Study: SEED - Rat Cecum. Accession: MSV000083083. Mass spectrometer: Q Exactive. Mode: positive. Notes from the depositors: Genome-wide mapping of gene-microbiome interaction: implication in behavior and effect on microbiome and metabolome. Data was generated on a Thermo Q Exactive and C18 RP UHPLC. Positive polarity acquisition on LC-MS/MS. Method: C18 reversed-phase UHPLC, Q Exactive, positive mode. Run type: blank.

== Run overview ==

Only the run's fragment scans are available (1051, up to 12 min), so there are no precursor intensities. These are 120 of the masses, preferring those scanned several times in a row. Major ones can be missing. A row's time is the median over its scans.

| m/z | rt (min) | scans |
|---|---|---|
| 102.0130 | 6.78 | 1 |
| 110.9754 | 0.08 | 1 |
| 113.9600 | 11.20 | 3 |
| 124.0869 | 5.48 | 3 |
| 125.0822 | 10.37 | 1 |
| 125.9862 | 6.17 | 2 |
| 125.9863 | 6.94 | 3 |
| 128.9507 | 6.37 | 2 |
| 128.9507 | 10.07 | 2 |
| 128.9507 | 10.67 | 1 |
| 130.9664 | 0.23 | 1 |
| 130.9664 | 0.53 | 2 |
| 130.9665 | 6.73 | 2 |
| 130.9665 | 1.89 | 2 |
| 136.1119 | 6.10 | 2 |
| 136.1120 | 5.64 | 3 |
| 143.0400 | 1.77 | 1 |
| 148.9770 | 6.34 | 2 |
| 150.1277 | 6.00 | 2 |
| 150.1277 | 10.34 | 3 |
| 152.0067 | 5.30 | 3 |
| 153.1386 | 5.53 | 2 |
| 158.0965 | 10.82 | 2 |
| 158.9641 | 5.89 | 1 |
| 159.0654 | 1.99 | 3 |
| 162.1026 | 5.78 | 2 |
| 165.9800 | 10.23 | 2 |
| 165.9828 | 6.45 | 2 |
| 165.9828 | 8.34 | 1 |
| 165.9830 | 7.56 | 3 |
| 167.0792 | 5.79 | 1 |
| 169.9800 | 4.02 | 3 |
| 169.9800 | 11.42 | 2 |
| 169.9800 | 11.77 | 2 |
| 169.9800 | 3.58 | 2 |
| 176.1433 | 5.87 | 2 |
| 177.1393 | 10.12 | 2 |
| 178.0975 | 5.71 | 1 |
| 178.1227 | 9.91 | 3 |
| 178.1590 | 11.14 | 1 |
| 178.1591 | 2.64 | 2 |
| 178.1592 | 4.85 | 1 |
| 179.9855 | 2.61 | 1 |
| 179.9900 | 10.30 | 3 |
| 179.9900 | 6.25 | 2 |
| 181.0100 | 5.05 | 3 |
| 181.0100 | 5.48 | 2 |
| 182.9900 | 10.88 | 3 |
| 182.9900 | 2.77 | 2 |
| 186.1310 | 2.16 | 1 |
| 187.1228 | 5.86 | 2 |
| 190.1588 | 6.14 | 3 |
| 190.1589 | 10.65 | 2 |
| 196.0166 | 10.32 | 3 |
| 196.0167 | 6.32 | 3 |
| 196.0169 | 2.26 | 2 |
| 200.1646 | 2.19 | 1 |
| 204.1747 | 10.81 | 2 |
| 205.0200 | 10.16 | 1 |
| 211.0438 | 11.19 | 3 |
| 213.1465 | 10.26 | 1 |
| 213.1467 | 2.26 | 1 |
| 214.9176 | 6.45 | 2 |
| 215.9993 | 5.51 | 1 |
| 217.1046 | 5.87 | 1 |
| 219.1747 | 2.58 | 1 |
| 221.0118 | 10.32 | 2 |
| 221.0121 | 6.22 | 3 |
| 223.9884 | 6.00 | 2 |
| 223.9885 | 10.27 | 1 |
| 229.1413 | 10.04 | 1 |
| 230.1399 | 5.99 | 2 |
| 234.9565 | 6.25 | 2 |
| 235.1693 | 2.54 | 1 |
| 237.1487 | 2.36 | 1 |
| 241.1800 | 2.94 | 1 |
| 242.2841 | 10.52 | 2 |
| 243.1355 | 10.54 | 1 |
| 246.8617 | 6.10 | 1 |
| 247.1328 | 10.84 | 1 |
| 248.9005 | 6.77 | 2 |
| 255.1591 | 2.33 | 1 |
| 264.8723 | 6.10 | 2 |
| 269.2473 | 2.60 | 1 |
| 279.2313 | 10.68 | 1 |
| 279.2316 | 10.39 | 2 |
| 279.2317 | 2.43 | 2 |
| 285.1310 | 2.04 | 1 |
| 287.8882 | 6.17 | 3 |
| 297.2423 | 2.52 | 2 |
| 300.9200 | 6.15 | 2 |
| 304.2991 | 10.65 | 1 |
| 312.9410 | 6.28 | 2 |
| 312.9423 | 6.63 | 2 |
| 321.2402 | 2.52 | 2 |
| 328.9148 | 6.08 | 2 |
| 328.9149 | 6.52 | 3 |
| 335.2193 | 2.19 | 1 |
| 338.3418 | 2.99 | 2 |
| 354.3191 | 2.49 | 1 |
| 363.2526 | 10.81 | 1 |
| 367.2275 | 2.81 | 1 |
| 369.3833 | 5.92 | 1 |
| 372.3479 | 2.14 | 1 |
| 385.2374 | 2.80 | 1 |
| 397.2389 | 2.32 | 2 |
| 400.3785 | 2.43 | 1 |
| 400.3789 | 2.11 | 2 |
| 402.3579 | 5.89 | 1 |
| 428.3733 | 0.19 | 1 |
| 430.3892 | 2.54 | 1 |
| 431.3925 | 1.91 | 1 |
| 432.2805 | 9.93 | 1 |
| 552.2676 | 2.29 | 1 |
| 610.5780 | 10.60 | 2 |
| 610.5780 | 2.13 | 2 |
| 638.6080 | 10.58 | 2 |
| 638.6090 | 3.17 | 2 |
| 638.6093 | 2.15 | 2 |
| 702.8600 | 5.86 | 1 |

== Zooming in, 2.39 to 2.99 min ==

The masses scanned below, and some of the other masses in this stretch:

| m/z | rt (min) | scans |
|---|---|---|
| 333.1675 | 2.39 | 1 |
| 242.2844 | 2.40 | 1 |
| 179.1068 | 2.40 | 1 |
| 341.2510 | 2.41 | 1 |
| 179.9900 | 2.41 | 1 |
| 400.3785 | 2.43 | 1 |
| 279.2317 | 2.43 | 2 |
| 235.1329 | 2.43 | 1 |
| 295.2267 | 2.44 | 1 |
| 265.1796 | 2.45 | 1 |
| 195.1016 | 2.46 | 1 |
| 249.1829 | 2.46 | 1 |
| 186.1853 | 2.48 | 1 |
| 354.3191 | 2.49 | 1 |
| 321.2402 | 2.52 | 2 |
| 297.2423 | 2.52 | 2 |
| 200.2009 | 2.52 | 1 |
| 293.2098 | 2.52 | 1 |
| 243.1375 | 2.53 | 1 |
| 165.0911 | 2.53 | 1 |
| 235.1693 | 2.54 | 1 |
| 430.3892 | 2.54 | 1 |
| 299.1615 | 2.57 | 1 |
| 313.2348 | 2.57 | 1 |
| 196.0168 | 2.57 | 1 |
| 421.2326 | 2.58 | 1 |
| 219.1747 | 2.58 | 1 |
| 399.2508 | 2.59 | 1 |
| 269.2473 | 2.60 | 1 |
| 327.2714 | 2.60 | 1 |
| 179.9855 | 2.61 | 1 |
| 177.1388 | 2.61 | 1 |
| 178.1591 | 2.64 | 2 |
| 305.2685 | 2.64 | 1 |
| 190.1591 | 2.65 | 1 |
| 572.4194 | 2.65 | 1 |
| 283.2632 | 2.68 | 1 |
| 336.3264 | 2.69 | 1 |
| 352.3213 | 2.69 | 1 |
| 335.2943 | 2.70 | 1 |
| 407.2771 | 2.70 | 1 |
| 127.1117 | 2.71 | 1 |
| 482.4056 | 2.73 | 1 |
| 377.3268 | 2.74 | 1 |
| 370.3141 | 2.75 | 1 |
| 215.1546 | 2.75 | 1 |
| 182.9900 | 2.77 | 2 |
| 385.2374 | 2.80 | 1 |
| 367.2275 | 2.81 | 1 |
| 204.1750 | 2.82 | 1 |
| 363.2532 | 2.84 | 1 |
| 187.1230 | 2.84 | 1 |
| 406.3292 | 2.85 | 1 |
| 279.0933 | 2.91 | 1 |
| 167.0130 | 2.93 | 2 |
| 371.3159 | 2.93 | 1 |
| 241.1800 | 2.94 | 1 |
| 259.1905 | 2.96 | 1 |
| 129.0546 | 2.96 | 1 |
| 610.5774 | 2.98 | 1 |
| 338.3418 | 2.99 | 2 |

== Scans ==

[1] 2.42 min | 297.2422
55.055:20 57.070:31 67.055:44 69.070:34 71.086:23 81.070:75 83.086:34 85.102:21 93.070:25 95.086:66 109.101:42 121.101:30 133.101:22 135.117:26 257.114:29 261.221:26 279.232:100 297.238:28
The ion is C18H33O3+.
Fragment ions:
- 279.232 C18H31O2+ (loss of H2O)
- 261.221 C18H29O+ (loss of 2 H2O)
- 135.117 C10H15+ (loss of C8H18O3)
- 133.101 C10H13+
- 121.101 C9H13+ (loss of C9H20O3)
- 109.101 C8H13+ (loss of C10H20O3)
- 95.086 C7H11+
- 93.070 C7H9+
- 85.102 C6H13+
- 83.086 C6H11+
- 81.070 C6H9+
- 71.086 C5H11+
- 69.070 C5H9+
- 67.055 C5H7+
- 57.070 C4H9+
- 55.055 C4H7+

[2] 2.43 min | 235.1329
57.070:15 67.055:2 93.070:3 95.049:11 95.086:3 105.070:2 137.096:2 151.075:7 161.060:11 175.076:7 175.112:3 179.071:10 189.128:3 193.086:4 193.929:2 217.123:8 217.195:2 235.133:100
The ion is C14H19O3+.
Fragment ions:
- 235.133 precursor
- 217.123 C14H17O2+ (loss of H2O)
- 193.086 C11H13O3+ (loss of C3H6)
- 189.128 C13H17O+ (loss of CH2O2)
- 179.071 C10H11O3+ (loss of C4H8)
- 175.112 C12H15O+ (loss of C2H4O2)
- 175.076 C11H11O2+ (loss of C3H8O)
- 161.060 C10H9O2+ (loss of C4H10O)
- 151.075 C9H11O2+ (loss of C5H8O)
- 137.096 C9H13O+ (loss of C5H6O2)
- 105.070 C8H9+ (loss of C6H10O3)
- 95.086 C7H11+ (loss of C7H8O3)
- 95.049 C6H7O+ (loss of C8H12O2)
- 93.070 C7H9+ (loss of C7H10O3)
- 67.055 C5H7+ (loss of C9H12O3)
- 57.070 C4H9+ (loss of C10H10O3)

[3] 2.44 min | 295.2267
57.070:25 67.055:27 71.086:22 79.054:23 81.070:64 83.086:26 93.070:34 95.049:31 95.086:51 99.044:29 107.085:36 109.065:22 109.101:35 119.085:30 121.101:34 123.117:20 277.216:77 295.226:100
The ion is C18H31O3+.
Fragment ions:
- 295.226 precursor
- 277.216 C18H29O2+ (loss of H2O)
- 123.117 C9H15+ (loss of C9H16O3)
- 121.101 C9H13+ (loss of C9H18O3)
- 119.085 C9H11+ (loss of C9H20O3)
- 109.101 C8H13+ (loss of C10H18O3)
- 109.065 C7H9O+ (loss of C11H22O2)
- 107.085 C8H11+ (loss of C10H20O3)
- 99.044 C5H7O2+ (loss of C13H24O)
- 95.086 C7H11+
- 95.049 C6H7O+
- 93.070 C7H9+
- 83.086 C6H11+
- 81.070 C6H9+
- 79.054 C6H7+
- 71.086 C5H11+
- 67.055 C5H7+
- 57.070 C4H9+

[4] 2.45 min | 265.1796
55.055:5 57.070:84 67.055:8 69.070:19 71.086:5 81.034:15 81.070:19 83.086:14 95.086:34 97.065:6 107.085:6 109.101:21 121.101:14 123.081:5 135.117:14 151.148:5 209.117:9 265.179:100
The ion is C16H25O3+.
Fragment ions:
- 265.179 precursor
- 209.117 C12H17O3+ (loss of C4H8)
- 151.148 C11H19+ (loss of C5H6O3)
- 135.117 C10H15+ (loss of C6H10O3)
- 123.081 C8H11O+ (loss of C8H14O2)
- 121.101 C9H13+ (loss of C7H12O3)
- 109.101 C8H13+ (loss of C8H12O3)
- 107.085 C8H11+ (loss of C8H14O3)
- 97.065 C6H9O+ (loss of C10H16O2)
- 95.086 C7H11+ (loss of C9H14O3)
- 83.086 C6H11+ (loss of C10H14O3)
- 81.070 C6H9+ (loss of C10H16O3)
- 81.034 C5H5O+ (loss of C11H20O2)
- 71.086 C5H11+ (loss of C11H14O3)
- 69.070 C5H9+ (loss of C11H16O3)
- 67.055 C5H7+ (loss of C11H18O3)
- 57.070 C4H9+
- 55.055 C4H7+

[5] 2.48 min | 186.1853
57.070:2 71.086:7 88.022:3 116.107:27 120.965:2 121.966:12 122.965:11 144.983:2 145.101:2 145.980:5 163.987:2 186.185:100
Likely formula C11H23NO ([M+H]+, ion C11H24NO+).
Candidates for C11H23NO [M+H]+, with the chance of each:
- 10% CCC(C)CNC(=O)C(C)C(C)C (in silico)
- 6% N-[(2S)-2-methylbutyl]hexanamide, CCCCCC(=O)NCC(C)CC
- 6% 3-methyl-N-(2-methylbutyl)pentanamide, CCC(C)CNC(=O)CC(C)CC
- 4% N-pentylhexanamide, CCCCCNC(=O)CCCCC
- 74% none of these
Fragment ions:
- 186.185 precursor
- 116.107 C6H14NO+ (loss of C5H10)
- 71.086 C5H11+ (loss of C6H13NO)
- 57.070 C4H9+ (loss of C7H15NO)

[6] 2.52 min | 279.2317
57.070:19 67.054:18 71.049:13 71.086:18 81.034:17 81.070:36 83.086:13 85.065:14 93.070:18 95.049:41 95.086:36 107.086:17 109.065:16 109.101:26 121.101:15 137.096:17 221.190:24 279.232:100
The ion is C18H31O2+.
Fragment ions:
- 279.232 precursor
- 221.190 C15H25O+ (loss of C3H6O)
- 137.096 C9H13O+ (loss of C9H18O)
- 121.101 C9H13+ (loss of C9H18O2)
- 109.101 C8H13+ (loss of C10H18O2)
- 109.065 C7H9O+ (loss of C11H22O)
- 107.086 C8H11+ (loss of C10H20O2)
- 95.086 C7H11+ (loss of C11H20O2)
- 95.049 C6H7O+ (loss of C12H24O)
- 93.070 C7H9+ (loss of C11H22O2)
- 85.065 C5H9O+ (loss of C13H22O)
- 83.086 C6H11+ (loss of C12H20O2)
- 81.070 C6H9+ (loss of C12H22O2)
- 81.034 C5H5O+ (loss of C13H26O)
- 71.086 C5H11+
- 71.049 C4H7O+
- 67.054 C5H7+
- 57.070 C4H9+

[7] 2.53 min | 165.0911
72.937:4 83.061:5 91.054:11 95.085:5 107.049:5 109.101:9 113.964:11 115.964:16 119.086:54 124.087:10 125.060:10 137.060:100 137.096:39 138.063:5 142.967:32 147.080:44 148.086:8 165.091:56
The ion is C10H13O2+.
Fragment ions:
- 165.091 precursor
- 147.080 C10H11O+ (loss of H2O)
- 137.096 C9H13O+ (loss of CO)
- 137.060 C8H9O2+ (loss of C2H4)
- 125.060 C7H9O2+ (loss of C3H4)
- 119.086 C9H11+ (loss of CH2O2)
- 109.101 C8H13+ (loss of C2O2)
- 107.049 C7H7O+ (loss of C3H6O)
- 95.085 C7H11+ (loss of C3H2O2)
- 91.054 C7H7+ (loss of C3H6O2)

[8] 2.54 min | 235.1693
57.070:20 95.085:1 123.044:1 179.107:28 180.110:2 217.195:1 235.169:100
The ion is C15H23O2+.
Fragment ions:
- 235.169 precursor
- 179.107 C11H15O2+ (loss of C4H8)
- 123.044 C7H7O2+ (loss of C8H16)
- 57.070 C4H9+ (loss of C11H14O2)

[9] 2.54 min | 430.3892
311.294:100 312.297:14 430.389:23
The ion is C25H52NO4+. Likely class: Fatty Acyls.
Fragment ions:
- 430.389 precursor
- 311.294 C20H39O2+ (loss of C5H13NO2)

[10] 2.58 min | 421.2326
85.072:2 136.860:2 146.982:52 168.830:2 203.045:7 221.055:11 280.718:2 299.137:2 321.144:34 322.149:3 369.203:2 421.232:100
Likely formula C18H39O7P ([M+Na]+, ion C18H39NaO7P+). Likely class: Organic phosphoric acids and derivatives.
Fragment ions:
- 421.232 precursor
- 321.144 C12H27NaO6P+ (loss of C6H12O)
- 221.055 C6H15NaO5P+
- 203.045 C6H13NaO4P+
- 146.982 C2H5NaO4P+

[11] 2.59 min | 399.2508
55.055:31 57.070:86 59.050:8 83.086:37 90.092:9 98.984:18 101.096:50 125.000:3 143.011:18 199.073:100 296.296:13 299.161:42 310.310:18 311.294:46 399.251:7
Appears at about the same time as scan 10, and the two masses fit one molecule, C18H39O7P, as [M+Na]+ there and [M+H]+ here. Tentatively Tri(butoxyethyl)phosphate, CCCCOCCOP(=O)(OCCOCCCC)OCCOCCCC (C18H39O7P, [M+H]+). Likely class: Organic phosphoric acids and derivatives.
Candidates for C18H39O7P [M+H]+, with the chance of each:
- 58% Tri(butoxyethyl)phosphate, CCCCOCCOP(=O)(OCCOCCCC)OCCOCCCC
- 42% none of these
Fragment ions:
- 399.251 precursor
- 299.161 C12H28O6P+ (loss of C6H12O)
- 199.073 C6H16O5P+
- 143.011 C2H8O5P+
- 101.096 C6H13O+
- 98.984 H4O4P+
- 83.086 C6H11+
- 59.050 C3H7O+
- 57.070 C4H9+
- 55.055 C4H7+

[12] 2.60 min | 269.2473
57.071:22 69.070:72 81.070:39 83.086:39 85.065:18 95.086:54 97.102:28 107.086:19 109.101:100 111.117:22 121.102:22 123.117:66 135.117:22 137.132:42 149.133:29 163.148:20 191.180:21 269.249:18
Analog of FA 16:1; mass difference +14.0157, +CH2. Formula C17H32O2, [M+H]+. Probably one more CH2 (methylated form or homolog); the site is not known. The formula is firmer than the structure.
Fragment ions:
- 269.249 precursor
- 191.180 C14H23+
- 137.132 C10H17+ (loss of C7H16O2)
- 135.117 C10H15+
- 123.117 C9H15+ (loss of C8H18O2)
- 121.102 C9H13+
- 111.117 C8H15+ (loss of C9H18O2)
- 109.101 C8H13+ (loss of C9H20O2)
- 107.086 C8H11+
- 97.102 C7H13+ (loss of C10H20O2)
- 95.086 C7H11+ (loss of C10H22O2)
- 85.065 C5H9O+ (loss of C12H24O)
- 83.086 C6H11+ (loss of C11H22O2)
- 81.070 C6H9+ (loss of C11H24O2)
- 69.070 C5H9+
- 57.071 C4H9+

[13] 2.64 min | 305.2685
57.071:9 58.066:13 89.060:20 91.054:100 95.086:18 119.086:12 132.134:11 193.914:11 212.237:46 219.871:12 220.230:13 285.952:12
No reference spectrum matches. No confident formula.

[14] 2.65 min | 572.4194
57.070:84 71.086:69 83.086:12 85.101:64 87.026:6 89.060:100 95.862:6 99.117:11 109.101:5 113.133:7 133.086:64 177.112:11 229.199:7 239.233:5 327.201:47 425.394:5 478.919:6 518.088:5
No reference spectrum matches. No confident formula.

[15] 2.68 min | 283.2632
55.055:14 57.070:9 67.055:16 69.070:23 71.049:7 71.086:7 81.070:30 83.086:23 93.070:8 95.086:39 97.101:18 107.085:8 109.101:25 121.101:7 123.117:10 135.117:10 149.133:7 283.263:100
Likely formula C18H34O2 ([M+H]+, ion C18H35O2+).
Fragment ions:
- 283.263 precursor
- 149.133 C11H17+
- 135.117 C10H15+
- 123.117 C9H15+ (loss of C9H20O2)
- 121.101 C9H13+
- 109.101 C8H13+ (loss of C10H22O2)
- 107.085 C8H11+
- 97.101 C7H13+ (loss of C11H22O2)
- 95.086 C7H11+ (loss of C11H24O2)
- 93.070 C7H9+
- 83.086 C6H11+
- 81.070 C6H9+
- 71.086 C5H11+
- 71.049 C4H7O+
- 69.070 C5H9+
- 67.055 C5H7+
- 57.070 C4H9+
- 55.055 C4H7+

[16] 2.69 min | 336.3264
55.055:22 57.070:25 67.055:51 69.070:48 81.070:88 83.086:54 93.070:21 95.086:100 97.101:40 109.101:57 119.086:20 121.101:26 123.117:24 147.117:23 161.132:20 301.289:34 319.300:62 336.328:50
The ion is C22H42NO+.
Fragment ions:
- 336.328 precursor
- 319.300 C22H39O+ (loss of NH3)
- 301.289 C22H37+ (loss of H2O + NH3)
- 161.132 C12H17+
- 147.117 C11H15+
- 123.117 C9H15+
- 121.101 C9H13+
- 119.086 C9H11+
- 109.101 C8H13+
- 97.101 C7H13+
- 95.086 C7H11+
- 93.070 C7H9+
- 83.086 C6H11+
- 81.070 C6H9+
- 69.070 C5H9+
- 67.055 C5H7+
- 57.070 C4H9+
- 55.055 C4H7+

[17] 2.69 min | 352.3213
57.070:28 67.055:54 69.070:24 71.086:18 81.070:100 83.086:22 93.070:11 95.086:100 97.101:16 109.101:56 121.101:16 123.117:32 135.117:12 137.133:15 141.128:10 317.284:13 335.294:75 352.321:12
Likely formula C22H38O2 ([M+NH4]+, ion C22H42NO2+). Likely class: Fatty Acyls.
Fragment ions:
- 352.321 precursor
- 335.294 C22H39O2+ (loss of NH3)
- 317.284 C22H37O+ (loss of H2O + NH3)
- 141.128 C9H17O+
- 137.133 C10H17+
- 135.117 C10H15+
- 123.117 C9H15+
- 121.101 C9H13+
- 109.101 C8H13+
- 97.101 C7H13+
- 95.086 C7H11+
- 93.070 C7H9+
- 83.086 C6H11+
- 81.070 C6H9+
- 71.086 C5H11+
- 69.070 C5H9+
- 67.055 C5H7+
- 57.070 C4H9+

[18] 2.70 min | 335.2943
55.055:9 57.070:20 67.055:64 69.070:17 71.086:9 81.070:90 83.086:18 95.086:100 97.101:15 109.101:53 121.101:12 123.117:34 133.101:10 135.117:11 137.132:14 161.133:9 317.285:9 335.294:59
Appears at about the same time as scan 17, and the two masses fit one molecule, C22H38O2, as [M+NH4]+ there and [M+H]+ here. That would make the ion C22H39O2+.
Fragment ions:
- 335.294 precursor
- 317.285 C22H37O+ (loss of H2O)
- 161.133 C12H17+ (loss of C10H22O2)
- 137.132 C10H17+ (loss of C12H22O2)
- 135.117 C10H15+
- 133.101 C10H13+
- 123.117 C9H15+
- 121.101 C9H13+
- 109.101 C8H13+
- 97.101 C7H13+
- 95.086 C7H11+
- 83.086 C6H11+
- 81.070 C6H9+
- 71.086 C5H11+
- 69.070 C5H9+
- 67.055 C5H7+
- 57.070 C4H9+
- 55.055 C4H7+

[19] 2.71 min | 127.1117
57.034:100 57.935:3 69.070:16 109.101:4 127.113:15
The ion is C8H15O+. Likely class: Organooxygen compounds.
Fragment ions:
- 127.113 precursor
- 69.070 C5H9+ (loss of C3H6O)
- 57.034 C3H5O+ (loss of C5H10)

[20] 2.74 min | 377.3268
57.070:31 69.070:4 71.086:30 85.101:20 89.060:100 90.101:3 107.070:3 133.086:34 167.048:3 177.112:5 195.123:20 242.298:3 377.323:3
Tentatively 2-[2-[2-(2-tridecoxyethoxy)ethoxy]ethoxy]ethanol, CCCCCCCCCCCCCOCCOCCOCCOCCO or a related isomer (C21H44O5, [M+H]+). Likely class: Organooxygen compounds.
Fragment ions:
- 377.323 precursor
- 195.123 C8H19O5+ (loss of C13H26)
- 85.101 C6H13+
- 71.086 C5H11+
- 57.070 C4H9+

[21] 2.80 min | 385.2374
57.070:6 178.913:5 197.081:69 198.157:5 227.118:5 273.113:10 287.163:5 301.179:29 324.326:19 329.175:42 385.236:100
The ion is C24H33O4+.
Fragment ions:
- 385.236 precursor
- 329.175 C20H25O4+ (loss of C4H8)
- 301.179 C19H25O3+ (loss of C5H8O)
- 287.163 C18H23O3+ (loss of C6H10O)
- 273.113 C16H17O4+ (loss of C8H16)
- 197.081 C10H13O4+ (loss of C14H20)
- 57.070 C4H9+

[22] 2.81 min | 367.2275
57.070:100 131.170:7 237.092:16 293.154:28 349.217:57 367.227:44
The ion is C24H31O3+.
Fragment ions:
- 367.227 precursor
- 349.217 C24H29O2+ (loss of H2O)
- 293.154 C20H21O2+ (loss of C4H10O)
- 237.092 C16H13O2+ (loss of C8H18O)
- 57.070 C4H9+

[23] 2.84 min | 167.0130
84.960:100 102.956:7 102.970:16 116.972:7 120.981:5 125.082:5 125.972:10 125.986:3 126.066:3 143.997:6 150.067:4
Likely inorganic or metal-containing ion.

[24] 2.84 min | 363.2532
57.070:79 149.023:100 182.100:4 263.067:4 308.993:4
Likely formula C22H34O4 ([M+H]+, ion C22H35O4+). Likely class: Benzene and substituted derivatives.
Fragment ions:
- 149.023 C8H5O3+
- 57.070 C4H9+

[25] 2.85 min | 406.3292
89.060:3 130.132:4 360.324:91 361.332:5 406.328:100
Best ion formula, uncertain: C23H45NNaO3+.
Fragment ions:
- 406.328 precursor
- 360.324 C22H43NNaO+ (loss of CH2O2)

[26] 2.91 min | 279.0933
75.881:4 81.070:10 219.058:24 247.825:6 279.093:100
The ion is C18H16OP+. A better scan would help confirm this.

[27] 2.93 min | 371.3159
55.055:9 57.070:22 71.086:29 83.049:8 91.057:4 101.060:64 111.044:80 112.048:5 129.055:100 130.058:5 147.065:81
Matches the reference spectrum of Di(2-ethylhexyl) adipate. Formula C22H42O4, ion [M+H]+, structure O=C(CCCCC(=O)OCC(CC)CCCC)OCC(CC)CCCC. Class: Lipids and lipid-like molecules > Fatty Acyls.
Fragment ions:
- 147.065 C6H11O4+
- 129.055 C6H9O3+
- 111.044 C6H7O2+
- 101.060 C5H9O2+
- 83.049 C5H7O+
- 71.086 C5H11+
- 57.070 C4H9+ (piece *CCCC)
- 55.055 C4H7+

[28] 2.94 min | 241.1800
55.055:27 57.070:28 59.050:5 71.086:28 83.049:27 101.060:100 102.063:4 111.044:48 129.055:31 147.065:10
The ion is C14H25O3+.
Fragment ions:
- 129.055 C6H9O3+ (loss of C8H16)
- 111.044 C6H7O2+ (loss of C8H18O)
- 101.060 C5H9O2+ (loss of C9H16O)
- 83.049 C5H7O+ (loss of C9H18O2)
- 71.086 C5H11+ (loss of C9H14O3)
- 59.050 C3H7O+ (loss of C11H18O2)
- 57.070 C4H9+ (loss of C10H16O3)
- 55.055 C4H7+ (loss of C10H18O3)

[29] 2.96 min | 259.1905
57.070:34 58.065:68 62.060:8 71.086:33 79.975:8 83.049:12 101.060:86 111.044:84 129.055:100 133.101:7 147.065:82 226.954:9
Likely Mono(2-ethylhexyl) adipate, CCCCC(CC)COC(=O)CCCCC(=O)O or a close isomer (C14H26O4, [M+H]+). Likely class: Fatty Acyls.
Candidates for C14H26O4 [M+H]+, with the chance of each:
- 20% Mono(2-ethylhexyl) adipate, CCCCC(CC)COC(=O)CCCCC(=O)O
- 4% Diisobutyl adipate, CC(C)COC(=O)CCCCC(=O)OCC(C)C
- 76% none of these
Fragment ions:
- 147.065 C6H11O4+ (loss of C8H16)
- 133.101 C10H13+
- 129.055 C6H9O3+ (loss of C8H18O)
- 111.044 C6H7O2+
- 101.060 C5H9O2+ (loss of C9H18O2)
- 83.049 C5H7O+ (loss of C9H20O3)
- 71.086 C5H11+ (loss of C9H16O4)
- 57.070 C4H9+

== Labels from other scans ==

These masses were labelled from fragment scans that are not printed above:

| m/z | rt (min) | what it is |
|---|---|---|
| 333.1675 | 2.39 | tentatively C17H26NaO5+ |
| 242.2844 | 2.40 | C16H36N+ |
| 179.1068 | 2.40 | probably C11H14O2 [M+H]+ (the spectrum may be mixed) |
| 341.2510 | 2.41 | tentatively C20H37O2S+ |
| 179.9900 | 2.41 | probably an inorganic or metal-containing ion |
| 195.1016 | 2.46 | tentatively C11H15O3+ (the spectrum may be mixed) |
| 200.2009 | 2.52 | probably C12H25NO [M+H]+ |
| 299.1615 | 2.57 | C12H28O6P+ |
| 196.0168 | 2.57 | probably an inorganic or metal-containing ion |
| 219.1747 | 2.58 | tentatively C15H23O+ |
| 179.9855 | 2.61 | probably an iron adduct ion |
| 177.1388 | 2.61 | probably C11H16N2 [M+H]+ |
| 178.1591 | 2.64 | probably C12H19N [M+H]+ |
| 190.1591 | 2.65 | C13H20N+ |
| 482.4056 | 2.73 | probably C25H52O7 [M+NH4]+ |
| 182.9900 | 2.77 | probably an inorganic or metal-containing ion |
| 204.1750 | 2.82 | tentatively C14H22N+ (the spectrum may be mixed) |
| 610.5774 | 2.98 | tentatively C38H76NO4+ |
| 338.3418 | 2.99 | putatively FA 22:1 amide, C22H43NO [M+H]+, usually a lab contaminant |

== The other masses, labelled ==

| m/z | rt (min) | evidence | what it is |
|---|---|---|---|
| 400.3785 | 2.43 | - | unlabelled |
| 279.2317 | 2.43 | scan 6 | C18H31O2+ |
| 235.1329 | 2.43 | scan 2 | C14H19O3+ |
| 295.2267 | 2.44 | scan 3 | C18H31O3+ |
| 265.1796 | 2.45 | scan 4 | C16H25O3+ |
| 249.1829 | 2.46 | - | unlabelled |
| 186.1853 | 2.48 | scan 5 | probably C11H23NO [M+H]+ |
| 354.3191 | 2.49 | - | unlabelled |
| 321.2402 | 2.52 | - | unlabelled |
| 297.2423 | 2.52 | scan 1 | C18H33O3+ |
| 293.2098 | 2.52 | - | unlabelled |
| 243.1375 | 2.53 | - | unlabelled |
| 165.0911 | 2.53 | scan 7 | C10H13O2+ |
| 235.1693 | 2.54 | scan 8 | C15H23O2+ |
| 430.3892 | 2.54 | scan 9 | C25H52NO4+ |
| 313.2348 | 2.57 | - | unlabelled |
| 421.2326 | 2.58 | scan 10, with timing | probably [M+Na]+ of the molecule that gives 399.2508 (tentatively Tri(butoxyethyl)phosphate), usually a lab contaminant |
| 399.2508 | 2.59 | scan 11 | tentatively Tri(butoxyethyl)phosphate, C18H39O7P [M+H]+, usually a lab contaminant |
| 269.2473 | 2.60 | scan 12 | probably C17H32O2 [M+H]+ |
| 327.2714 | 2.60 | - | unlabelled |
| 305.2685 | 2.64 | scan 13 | unlabelled |
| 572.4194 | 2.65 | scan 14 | unlabelled |
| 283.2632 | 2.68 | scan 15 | probably C18H34O2 [M+H]+ |
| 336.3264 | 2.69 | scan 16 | C22H42NO+ |
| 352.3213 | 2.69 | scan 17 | probably C22H38O2 [M+NH4]+ |
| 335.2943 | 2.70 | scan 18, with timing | probably [M+H]+ of the molecule that gives 352.3213 (C22H38O2) |
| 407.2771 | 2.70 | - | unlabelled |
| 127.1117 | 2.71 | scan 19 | C8H15O+ |
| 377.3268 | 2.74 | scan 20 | tentatively 2-[2-[2-(2-tridecoxyethoxy)ethoxy]ethoxy]ethanol or an isomer, C21H44O5 [M+H]+, usually a lab contaminant |
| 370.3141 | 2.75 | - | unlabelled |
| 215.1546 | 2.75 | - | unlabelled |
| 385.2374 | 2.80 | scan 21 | C24H33O4+ |
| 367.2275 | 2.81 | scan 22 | C24H31O3+ |
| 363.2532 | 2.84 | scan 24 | probably C22H34O4 [M+H]+ |
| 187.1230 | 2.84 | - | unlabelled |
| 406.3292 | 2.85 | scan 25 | tentatively C23H45NNaO3+ |
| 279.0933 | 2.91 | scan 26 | probably C18H16OP+ |
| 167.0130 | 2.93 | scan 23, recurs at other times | probably an inorganic or metal-containing ion (perhaps background, or a peak's tail) |
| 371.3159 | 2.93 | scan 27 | putatively Di(2-ethylhexyl) adipate, C22H42O4 [M+H]+, usually a lab contaminant |
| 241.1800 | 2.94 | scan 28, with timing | probably [M+H-H2O]+ of the molecule that gives 259.1905 (likely Mono(2-ethylhexyl) adipate or an isomer), usually a lab contaminant |
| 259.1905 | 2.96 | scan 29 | likely Mono(2-ethylhexyl) adipate or an isomer, C14H26O4 [M+H]+, usually a lab contaminant |
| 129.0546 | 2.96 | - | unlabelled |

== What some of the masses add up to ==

- At 2.59 min, 2 masses probably come from one molecule, tentatively Tri(butoxyethyl)phosphate (C18H39O7P), usually a lab contaminant: 399.2508 [M+H]+ and 421.2326 [M+Na]+.
- At 2.69 min, 2 masses probably come from one molecule, C22H38O2: 352.3213 [M+NH4]+ and 335.2943 [M+H]+.
- At 2.96 min, 2 masses probably come from one molecule, likely Mono(2-ethylhexyl) adipate or an isomer (C14H26O4), usually a lab contaminant: 259.1905 [M+H]+ and 241.1800 [M+H-H2O]+.